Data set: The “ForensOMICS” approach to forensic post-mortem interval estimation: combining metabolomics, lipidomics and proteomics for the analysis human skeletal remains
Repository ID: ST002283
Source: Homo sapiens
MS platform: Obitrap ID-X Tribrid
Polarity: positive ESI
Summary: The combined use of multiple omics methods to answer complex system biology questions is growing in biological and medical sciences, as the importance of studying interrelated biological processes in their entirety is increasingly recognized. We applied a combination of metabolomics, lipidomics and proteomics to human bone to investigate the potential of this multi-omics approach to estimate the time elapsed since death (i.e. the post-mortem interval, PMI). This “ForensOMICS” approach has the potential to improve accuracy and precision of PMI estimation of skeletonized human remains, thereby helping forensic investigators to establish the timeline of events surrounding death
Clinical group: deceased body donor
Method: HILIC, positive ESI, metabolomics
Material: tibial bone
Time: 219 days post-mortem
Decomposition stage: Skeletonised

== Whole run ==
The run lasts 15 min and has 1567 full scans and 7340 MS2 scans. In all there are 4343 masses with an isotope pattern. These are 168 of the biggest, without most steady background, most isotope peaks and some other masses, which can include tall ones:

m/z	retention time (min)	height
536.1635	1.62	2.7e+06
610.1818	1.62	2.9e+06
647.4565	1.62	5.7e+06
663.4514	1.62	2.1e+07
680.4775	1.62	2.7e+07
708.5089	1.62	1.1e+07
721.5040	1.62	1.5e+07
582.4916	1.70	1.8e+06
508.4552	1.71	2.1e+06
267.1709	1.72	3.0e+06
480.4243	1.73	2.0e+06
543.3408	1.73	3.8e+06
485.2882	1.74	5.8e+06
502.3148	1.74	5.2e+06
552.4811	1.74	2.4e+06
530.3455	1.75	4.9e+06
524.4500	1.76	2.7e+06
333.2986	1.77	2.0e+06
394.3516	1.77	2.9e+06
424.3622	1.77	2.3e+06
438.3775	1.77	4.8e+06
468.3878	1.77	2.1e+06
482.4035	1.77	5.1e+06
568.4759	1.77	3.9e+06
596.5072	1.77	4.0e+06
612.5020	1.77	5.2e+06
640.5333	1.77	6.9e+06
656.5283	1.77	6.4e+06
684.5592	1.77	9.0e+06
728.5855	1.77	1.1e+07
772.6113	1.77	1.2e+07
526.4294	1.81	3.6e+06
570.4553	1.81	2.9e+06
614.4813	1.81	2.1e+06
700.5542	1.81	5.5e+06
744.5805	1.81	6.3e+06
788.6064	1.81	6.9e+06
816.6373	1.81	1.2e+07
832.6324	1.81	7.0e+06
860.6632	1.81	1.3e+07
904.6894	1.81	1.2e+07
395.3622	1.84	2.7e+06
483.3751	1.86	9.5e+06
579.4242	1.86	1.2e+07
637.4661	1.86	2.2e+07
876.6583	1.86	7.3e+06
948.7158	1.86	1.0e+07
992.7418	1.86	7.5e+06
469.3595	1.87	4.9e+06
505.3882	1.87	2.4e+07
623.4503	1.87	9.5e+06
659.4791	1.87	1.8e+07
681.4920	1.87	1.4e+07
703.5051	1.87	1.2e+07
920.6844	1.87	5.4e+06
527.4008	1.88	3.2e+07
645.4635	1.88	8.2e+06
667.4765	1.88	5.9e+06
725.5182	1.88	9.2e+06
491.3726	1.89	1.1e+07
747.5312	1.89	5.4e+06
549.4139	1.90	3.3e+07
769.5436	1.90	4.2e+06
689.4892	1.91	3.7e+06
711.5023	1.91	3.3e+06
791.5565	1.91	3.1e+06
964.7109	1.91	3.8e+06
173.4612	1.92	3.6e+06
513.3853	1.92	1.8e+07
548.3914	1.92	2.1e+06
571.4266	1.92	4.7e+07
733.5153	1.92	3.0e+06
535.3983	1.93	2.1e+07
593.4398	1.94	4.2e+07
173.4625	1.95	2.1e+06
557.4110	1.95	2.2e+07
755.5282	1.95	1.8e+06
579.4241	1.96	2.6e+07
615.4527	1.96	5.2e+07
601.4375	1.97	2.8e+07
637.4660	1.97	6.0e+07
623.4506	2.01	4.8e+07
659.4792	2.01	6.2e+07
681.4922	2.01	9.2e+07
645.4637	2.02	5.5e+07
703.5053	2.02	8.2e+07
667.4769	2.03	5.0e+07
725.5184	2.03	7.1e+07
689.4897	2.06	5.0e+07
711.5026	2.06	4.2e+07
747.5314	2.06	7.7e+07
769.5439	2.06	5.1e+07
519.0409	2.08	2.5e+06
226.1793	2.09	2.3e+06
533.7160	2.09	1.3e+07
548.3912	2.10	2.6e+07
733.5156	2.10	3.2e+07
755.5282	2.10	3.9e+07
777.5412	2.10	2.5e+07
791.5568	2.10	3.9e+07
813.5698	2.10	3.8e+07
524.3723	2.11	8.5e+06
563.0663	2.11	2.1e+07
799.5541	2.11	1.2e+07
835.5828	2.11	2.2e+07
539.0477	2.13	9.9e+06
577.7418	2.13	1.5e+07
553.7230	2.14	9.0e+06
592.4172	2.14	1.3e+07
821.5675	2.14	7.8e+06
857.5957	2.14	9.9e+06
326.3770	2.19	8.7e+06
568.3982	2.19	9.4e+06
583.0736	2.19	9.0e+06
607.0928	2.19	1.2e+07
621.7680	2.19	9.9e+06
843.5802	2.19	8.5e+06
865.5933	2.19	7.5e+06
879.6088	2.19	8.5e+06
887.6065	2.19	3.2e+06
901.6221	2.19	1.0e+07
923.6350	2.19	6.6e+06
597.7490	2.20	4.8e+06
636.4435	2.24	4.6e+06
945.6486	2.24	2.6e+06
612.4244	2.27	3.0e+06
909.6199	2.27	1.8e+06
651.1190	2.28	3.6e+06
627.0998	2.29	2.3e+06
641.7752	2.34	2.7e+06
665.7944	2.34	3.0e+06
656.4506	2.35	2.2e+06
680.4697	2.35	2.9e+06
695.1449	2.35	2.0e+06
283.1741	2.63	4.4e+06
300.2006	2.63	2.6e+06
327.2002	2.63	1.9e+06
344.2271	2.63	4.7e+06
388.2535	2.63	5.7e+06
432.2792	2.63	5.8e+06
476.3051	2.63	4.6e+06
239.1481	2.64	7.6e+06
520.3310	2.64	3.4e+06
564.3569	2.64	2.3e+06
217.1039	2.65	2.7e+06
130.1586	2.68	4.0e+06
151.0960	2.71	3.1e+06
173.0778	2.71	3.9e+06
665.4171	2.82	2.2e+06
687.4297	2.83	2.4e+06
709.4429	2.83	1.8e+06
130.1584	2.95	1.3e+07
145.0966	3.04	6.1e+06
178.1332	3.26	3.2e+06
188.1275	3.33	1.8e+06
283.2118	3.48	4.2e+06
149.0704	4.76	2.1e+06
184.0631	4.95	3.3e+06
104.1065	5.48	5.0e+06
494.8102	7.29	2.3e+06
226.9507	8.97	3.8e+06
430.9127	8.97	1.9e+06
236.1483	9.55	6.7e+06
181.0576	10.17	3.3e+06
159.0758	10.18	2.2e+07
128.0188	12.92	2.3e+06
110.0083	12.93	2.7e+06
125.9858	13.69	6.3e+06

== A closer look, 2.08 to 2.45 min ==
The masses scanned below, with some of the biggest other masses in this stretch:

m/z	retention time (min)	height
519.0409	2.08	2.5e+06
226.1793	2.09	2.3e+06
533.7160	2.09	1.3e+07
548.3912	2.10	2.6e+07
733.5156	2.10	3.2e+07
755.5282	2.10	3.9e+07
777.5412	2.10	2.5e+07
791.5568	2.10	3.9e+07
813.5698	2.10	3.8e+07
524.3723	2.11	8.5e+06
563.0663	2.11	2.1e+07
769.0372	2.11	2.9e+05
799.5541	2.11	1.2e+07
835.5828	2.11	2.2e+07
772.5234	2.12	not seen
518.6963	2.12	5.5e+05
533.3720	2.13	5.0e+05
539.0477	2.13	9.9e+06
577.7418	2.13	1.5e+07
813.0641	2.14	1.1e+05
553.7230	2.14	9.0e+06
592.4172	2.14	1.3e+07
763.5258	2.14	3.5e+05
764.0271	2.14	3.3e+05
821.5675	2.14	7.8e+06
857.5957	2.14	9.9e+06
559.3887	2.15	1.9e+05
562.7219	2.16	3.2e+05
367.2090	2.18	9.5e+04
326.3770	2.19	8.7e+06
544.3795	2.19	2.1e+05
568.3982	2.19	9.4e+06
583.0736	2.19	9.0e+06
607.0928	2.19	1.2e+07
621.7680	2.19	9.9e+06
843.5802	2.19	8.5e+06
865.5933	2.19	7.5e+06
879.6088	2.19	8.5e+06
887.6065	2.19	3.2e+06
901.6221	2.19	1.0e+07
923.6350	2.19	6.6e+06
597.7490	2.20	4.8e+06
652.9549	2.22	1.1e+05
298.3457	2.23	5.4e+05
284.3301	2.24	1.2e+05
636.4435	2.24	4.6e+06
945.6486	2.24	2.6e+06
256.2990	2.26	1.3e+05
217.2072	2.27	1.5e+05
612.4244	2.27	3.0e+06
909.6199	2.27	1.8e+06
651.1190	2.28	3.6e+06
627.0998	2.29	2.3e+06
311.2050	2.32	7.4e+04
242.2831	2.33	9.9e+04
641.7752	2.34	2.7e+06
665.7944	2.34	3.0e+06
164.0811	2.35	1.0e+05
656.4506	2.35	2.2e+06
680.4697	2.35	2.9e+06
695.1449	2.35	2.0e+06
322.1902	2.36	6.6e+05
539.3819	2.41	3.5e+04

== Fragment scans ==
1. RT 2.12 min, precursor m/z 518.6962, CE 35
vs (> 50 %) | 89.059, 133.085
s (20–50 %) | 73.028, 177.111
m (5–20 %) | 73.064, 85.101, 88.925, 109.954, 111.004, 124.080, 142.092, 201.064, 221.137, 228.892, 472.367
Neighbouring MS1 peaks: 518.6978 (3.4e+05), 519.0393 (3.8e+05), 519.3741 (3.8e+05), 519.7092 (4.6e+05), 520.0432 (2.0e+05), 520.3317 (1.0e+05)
Unassigned. The spectrum may be mixed.

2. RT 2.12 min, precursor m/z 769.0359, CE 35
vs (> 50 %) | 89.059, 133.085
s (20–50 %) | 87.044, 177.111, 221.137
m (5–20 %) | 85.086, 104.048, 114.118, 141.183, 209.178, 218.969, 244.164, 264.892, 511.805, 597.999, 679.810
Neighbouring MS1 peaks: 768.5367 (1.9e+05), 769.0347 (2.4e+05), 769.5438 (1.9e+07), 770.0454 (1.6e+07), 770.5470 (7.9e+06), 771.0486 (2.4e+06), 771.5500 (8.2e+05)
No annotation. The spectrum may be mixed.

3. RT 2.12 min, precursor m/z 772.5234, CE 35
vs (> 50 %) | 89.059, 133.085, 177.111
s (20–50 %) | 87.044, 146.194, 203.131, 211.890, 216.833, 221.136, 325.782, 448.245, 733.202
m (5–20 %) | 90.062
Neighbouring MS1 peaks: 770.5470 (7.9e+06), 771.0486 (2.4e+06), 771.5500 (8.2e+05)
Ion formula probably C43H76NNaO7P+. Another ion of the same compound would help confirm this. Confidence 0.70.
Peaks: 87.044 C4H7O2+

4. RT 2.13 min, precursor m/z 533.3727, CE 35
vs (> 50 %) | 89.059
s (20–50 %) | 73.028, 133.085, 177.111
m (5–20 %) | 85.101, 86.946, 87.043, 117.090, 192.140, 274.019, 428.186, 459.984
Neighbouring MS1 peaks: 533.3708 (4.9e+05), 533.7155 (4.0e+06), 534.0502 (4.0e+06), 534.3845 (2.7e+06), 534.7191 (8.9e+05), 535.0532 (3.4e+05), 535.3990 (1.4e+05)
Unknown. The spectrum may be mixed.

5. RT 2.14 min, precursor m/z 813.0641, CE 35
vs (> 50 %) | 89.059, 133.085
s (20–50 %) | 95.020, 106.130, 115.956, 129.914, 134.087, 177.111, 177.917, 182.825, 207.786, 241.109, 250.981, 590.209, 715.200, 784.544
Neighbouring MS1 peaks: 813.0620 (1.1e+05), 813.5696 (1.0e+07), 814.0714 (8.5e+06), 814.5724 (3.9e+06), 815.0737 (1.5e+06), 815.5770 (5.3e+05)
No annotation. The spectrum may be mixed.

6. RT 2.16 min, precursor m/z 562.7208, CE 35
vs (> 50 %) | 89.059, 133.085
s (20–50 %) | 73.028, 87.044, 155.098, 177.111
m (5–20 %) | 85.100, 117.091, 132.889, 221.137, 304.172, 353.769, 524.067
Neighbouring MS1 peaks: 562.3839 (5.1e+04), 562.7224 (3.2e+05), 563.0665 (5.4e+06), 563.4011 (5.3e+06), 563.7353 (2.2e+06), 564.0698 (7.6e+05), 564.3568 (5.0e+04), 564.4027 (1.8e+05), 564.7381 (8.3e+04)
Unassigned. The spectrum may be mixed.

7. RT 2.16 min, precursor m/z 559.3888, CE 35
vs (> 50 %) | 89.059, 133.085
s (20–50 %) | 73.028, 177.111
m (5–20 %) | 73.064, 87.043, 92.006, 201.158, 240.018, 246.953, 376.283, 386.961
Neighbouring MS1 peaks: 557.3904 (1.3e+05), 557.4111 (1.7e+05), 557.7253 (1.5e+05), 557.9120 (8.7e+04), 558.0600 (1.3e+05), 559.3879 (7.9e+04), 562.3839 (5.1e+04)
No confident match or formula.

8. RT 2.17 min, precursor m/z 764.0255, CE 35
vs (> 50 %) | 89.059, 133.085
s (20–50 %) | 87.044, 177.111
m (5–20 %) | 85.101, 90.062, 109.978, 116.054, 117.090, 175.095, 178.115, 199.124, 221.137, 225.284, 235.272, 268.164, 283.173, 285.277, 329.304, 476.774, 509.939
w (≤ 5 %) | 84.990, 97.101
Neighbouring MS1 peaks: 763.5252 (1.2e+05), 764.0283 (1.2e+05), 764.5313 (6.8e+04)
No confident match or formula. The spectrum may be mixed.

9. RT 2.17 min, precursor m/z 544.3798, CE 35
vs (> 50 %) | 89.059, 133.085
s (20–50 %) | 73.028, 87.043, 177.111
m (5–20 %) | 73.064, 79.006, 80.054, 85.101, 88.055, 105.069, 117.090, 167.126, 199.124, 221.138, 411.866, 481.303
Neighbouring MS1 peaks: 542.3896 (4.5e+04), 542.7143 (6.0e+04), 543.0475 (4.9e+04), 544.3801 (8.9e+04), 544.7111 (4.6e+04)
Not annotated.

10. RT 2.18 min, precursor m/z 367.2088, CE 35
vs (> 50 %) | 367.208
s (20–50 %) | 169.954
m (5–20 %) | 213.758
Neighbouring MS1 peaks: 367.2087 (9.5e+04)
Ion formula probably C20H31O6+. This scan alone may not settle the call.

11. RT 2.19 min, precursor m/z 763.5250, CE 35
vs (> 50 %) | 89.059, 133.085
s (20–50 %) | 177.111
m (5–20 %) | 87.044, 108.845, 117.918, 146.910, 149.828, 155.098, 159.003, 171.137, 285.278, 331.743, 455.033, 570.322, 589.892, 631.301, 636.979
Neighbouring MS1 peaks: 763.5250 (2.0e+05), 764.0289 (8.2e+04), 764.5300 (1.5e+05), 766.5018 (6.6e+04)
Likely multiply charged ion. Another ion of the same compound would help confirm this. Confidence 0.90.

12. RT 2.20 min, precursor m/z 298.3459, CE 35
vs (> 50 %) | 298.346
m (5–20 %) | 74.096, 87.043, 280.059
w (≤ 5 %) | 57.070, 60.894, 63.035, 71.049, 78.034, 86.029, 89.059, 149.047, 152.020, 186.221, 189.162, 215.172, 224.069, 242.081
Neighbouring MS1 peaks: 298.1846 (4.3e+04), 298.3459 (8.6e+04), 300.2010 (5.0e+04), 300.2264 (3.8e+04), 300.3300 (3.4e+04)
Ion formula C20H44N+; adduct and structure open. This scan alone may not settle the call.

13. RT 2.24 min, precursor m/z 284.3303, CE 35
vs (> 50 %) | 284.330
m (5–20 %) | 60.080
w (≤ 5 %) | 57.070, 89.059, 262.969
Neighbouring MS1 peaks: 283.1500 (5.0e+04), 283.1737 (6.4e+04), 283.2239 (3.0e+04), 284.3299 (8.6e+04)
Ion formula C19H42N+; adduct and structure open. Confidence 1.00. Likely class: Organonitrogen compounds.
Peaks: 284.330 precursor | 60.080 C3H10N+ | 57.070 C4H9+

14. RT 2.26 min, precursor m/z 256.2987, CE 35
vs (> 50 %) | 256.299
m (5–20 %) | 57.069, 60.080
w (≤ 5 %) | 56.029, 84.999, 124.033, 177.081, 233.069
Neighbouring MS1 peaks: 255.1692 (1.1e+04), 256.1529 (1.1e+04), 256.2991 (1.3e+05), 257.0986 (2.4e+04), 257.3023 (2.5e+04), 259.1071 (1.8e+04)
Ion formula C17H38N+; adduct and structure open. Confidence 0.99. Likely class: Organonitrogen compounds.
Peaks: 256.299 precursor | 60.080 C3H10N+ | 57.069 C4H9+

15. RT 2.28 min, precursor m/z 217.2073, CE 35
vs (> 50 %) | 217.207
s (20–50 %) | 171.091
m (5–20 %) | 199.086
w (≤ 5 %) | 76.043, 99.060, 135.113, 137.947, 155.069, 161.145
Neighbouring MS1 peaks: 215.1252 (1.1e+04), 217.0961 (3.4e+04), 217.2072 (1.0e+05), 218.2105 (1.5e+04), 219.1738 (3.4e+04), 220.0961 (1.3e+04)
Losses from the precursor: C4H8 to 161.145.

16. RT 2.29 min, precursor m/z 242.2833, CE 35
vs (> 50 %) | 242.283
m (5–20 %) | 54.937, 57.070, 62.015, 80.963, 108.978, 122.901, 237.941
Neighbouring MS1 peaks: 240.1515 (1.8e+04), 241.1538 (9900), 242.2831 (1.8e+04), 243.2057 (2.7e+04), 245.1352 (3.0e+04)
Ion formula C16H36N+; adduct and structure open.

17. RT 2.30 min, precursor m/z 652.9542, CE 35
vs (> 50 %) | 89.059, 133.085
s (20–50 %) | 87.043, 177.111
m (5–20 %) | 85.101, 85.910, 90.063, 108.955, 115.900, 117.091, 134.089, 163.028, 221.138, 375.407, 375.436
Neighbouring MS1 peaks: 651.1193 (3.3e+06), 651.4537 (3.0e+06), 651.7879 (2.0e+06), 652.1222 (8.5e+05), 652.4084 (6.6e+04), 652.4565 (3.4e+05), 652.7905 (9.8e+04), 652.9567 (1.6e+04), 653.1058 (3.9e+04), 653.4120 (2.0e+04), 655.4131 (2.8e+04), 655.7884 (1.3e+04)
Unknown. The spectrum may be mixed.

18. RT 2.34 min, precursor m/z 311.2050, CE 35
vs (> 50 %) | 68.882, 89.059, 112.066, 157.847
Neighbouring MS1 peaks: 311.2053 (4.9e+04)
Ion formula C14H31O7+; adduct and structure open. This scan alone may not settle the call. Much of the strong signal is not assigned to this ion.

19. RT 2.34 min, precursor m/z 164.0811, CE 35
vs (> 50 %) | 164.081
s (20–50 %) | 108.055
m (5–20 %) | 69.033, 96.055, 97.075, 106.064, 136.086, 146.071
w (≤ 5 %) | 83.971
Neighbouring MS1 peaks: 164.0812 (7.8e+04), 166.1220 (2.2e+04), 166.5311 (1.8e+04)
Ion formula C8H10N3O+; adduct and structure open. Confidence 1.00.
Peaks: 164.081 precursor | 146.071 C8H8N3+ loss of H2O | 136.086 C7H10N3+ loss of CO | 108.055 C5H6N3+ loss of C3H4O | 106.064 C7H8N+ loss of CH2N2O | 97.075 C5H9N2+ loss of C3HNO | 96.055 C4H6N3+ loss of C4H4O | 69.033 C4H5O+ loss of C4H5N3

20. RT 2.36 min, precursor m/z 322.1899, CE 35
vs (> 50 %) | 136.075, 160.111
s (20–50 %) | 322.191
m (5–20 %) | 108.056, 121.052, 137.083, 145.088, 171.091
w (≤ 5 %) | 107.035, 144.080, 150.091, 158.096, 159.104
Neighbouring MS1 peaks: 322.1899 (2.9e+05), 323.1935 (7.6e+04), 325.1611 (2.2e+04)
Ion formula C20H24N3O+; adduct and structure open. Confidence 1.00.
Peaks: 322.191 precursor | 171.091 C11H11N2+ | 160.111 C11H14N+ | 150.091 C9H12NO+ | 145.088 C10H11N+• | 136.075 C8H10NO+

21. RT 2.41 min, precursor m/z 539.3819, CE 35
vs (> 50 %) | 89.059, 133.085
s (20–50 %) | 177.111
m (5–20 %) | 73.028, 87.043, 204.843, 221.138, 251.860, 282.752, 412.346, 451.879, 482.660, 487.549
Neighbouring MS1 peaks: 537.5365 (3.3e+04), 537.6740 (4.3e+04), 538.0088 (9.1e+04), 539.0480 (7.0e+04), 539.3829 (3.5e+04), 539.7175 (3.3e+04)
Not annotated. The spectrum may be mixed.

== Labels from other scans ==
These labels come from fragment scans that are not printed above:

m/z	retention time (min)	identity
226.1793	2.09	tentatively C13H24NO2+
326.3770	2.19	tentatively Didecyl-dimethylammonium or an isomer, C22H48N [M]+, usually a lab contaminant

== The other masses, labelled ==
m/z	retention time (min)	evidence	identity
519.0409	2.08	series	likely a PEG-type polymer or detergent, in a series 44.026 Da apart in neutral mass
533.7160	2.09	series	likely a PEG-type polymer or detergent, in a series 44.026 Da apart in neutral mass
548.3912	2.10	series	likely a PEG-type polymer or detergent, in a series 44.026 Da apart in neutral mass
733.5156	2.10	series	likely a PEG-type polymer or detergent, in a series 44.026 Da apart in neutral mass
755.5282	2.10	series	likely a PEG-type polymer or detergent, in a series 44.026 Da apart in neutral mass
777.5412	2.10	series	likely a PEG-type polymer or detergent, in a series 44.026 Da apart in neutral mass
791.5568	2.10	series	likely a PEG-type polymer or detergent, in a series 44.026 Da apart in neutral mass
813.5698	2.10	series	likely a PEG-type polymer or detergent, in a series 44.026 Da apart in neutral mass
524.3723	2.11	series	likely a PEG-type polymer or detergent, in a series 44.026 Da apart in neutral mass
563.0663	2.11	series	likely a PEG-type polymer or detergent, in a series 44.026 Da apart in neutral mass
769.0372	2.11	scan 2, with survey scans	probably an isotope peak of 768.5360
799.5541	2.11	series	likely a PEG-type polymer or detergent, in a series 44.026 Da apart in neutral mass
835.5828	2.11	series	likely a PEG-type polymer or detergent, in a series 44.026 Da apart in neutral mass
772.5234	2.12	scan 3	tentatively C43H76NNaO7P+ (not in the survey scan, so doubtful)
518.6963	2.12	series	likely a PEG-type polymer or detergent, in a series 44.026 Da apart in neutral mass
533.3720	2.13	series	likely a PEG-type polymer or detergent, in a series 44.026 Da apart in neutral mass
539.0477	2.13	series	likely a PEG-type polymer or detergent, in a series 44.026 Da apart in neutral mass
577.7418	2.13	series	likely a PEG-type polymer or detergent, in a series 44.026 Da apart in neutral mass
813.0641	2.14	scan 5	unknown
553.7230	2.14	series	likely a PEG-type polymer or detergent, in a series 44.026 Da apart in neutral mass
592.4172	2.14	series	likely a PEG-type polymer or detergent, in a series 44.026 Da apart in neutral mass
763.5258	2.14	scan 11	probably a multiply charged ion, in a PEG-type series, so probably a contaminant
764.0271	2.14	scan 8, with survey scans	probably an isotope peak of 763.5258
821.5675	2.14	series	likely a PEG-type polymer or detergent, in a series 44.026 Da apart in neutral mass
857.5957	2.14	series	likely a PEG-type polymer or detergent, in a series 44.026 Da apart in neutral mass
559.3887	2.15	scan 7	unknown
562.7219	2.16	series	likely a PEG-type polymer or detergent, in a series 44.026 Da apart in neutral mass
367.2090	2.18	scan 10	tentatively C20H31O6+
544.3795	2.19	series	likely a PEG-type polymer or detergent, in a series 44.026 Da apart in neutral mass
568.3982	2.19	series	likely a PEG-type polymer or detergent, in a series 44.026 Da apart in neutral mass
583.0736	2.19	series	likely a PEG-type polymer or detergent, in a series 44.026 Da apart in neutral mass
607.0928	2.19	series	likely a PEG-type polymer or detergent, in a series 44.026 Da apart in neutral mass
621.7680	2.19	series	likely a PEG-type polymer or detergent, in a series 44.026 Da apart in neutral mass
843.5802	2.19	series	likely a PEG-type polymer or detergent, in a series 44.026 Da apart in neutral mass
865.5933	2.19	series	likely a PEG-type polymer or detergent, in a series 44.026 Da apart in neutral mass
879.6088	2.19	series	likely a PEG-type polymer or detergent, in a series 44.026 Da apart in neutral mass
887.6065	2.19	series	likely a PEG-type polymer or detergent, in a series 44.026 Da apart in neutral mass
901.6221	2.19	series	likely a PEG-type polymer or detergent, in a series 44.026 Da apart in neutral mass
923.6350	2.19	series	likely a PEG-type polymer or detergent, in a series 44.026 Da apart in neutral mass
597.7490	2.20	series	likely a PEG-type polymer or detergent, in a series 44.026 Da apart in neutral mass
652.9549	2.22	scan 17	unknown
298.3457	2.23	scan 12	probably C20H44N+
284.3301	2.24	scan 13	C19H42N+
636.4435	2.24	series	likely a PEG-type polymer or detergent, in a series 44.026 Da apart in neutral mass
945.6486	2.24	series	likely a PEG-type polymer or detergent, in a series 44.026 Da apart in neutral mass
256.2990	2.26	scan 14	C17H38N+
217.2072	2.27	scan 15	unknown
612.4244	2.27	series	likely a PEG-type polymer or detergent, in a series 44.026 Da apart in neutral mass
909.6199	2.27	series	likely a PEG-type polymer or detergent, in a series 44.026 Da apart in neutral mass
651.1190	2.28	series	likely a PEG-type polymer or detergent, in a series 44.026 Da apart in neutral mass
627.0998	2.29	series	likely a PEG-type polymer or detergent, in a series 44.026 Da apart in neutral mass
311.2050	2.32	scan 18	probably C14H31O7+ (the spectrum may be mixed)
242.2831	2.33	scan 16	probably C16H36N+
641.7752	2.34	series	likely a PEG-type polymer or detergent, in a series 44.026 Da apart in neutral mass
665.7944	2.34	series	likely a PEG-type polymer or detergent, in a series 44.026 Da apart in neutral mass
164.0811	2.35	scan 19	C8H10N3O+
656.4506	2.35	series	likely a PEG-type polymer or detergent, in a series 44.026 Da apart in neutral mass
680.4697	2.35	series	likely a PEG-type polymer or detergent, in a series 44.026 Da apart in neutral mass
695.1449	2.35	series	likely a PEG-type polymer or detergent, in a series 44.026 Da apart in neutral mass
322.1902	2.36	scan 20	C20H24N3O+
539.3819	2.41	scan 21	unknown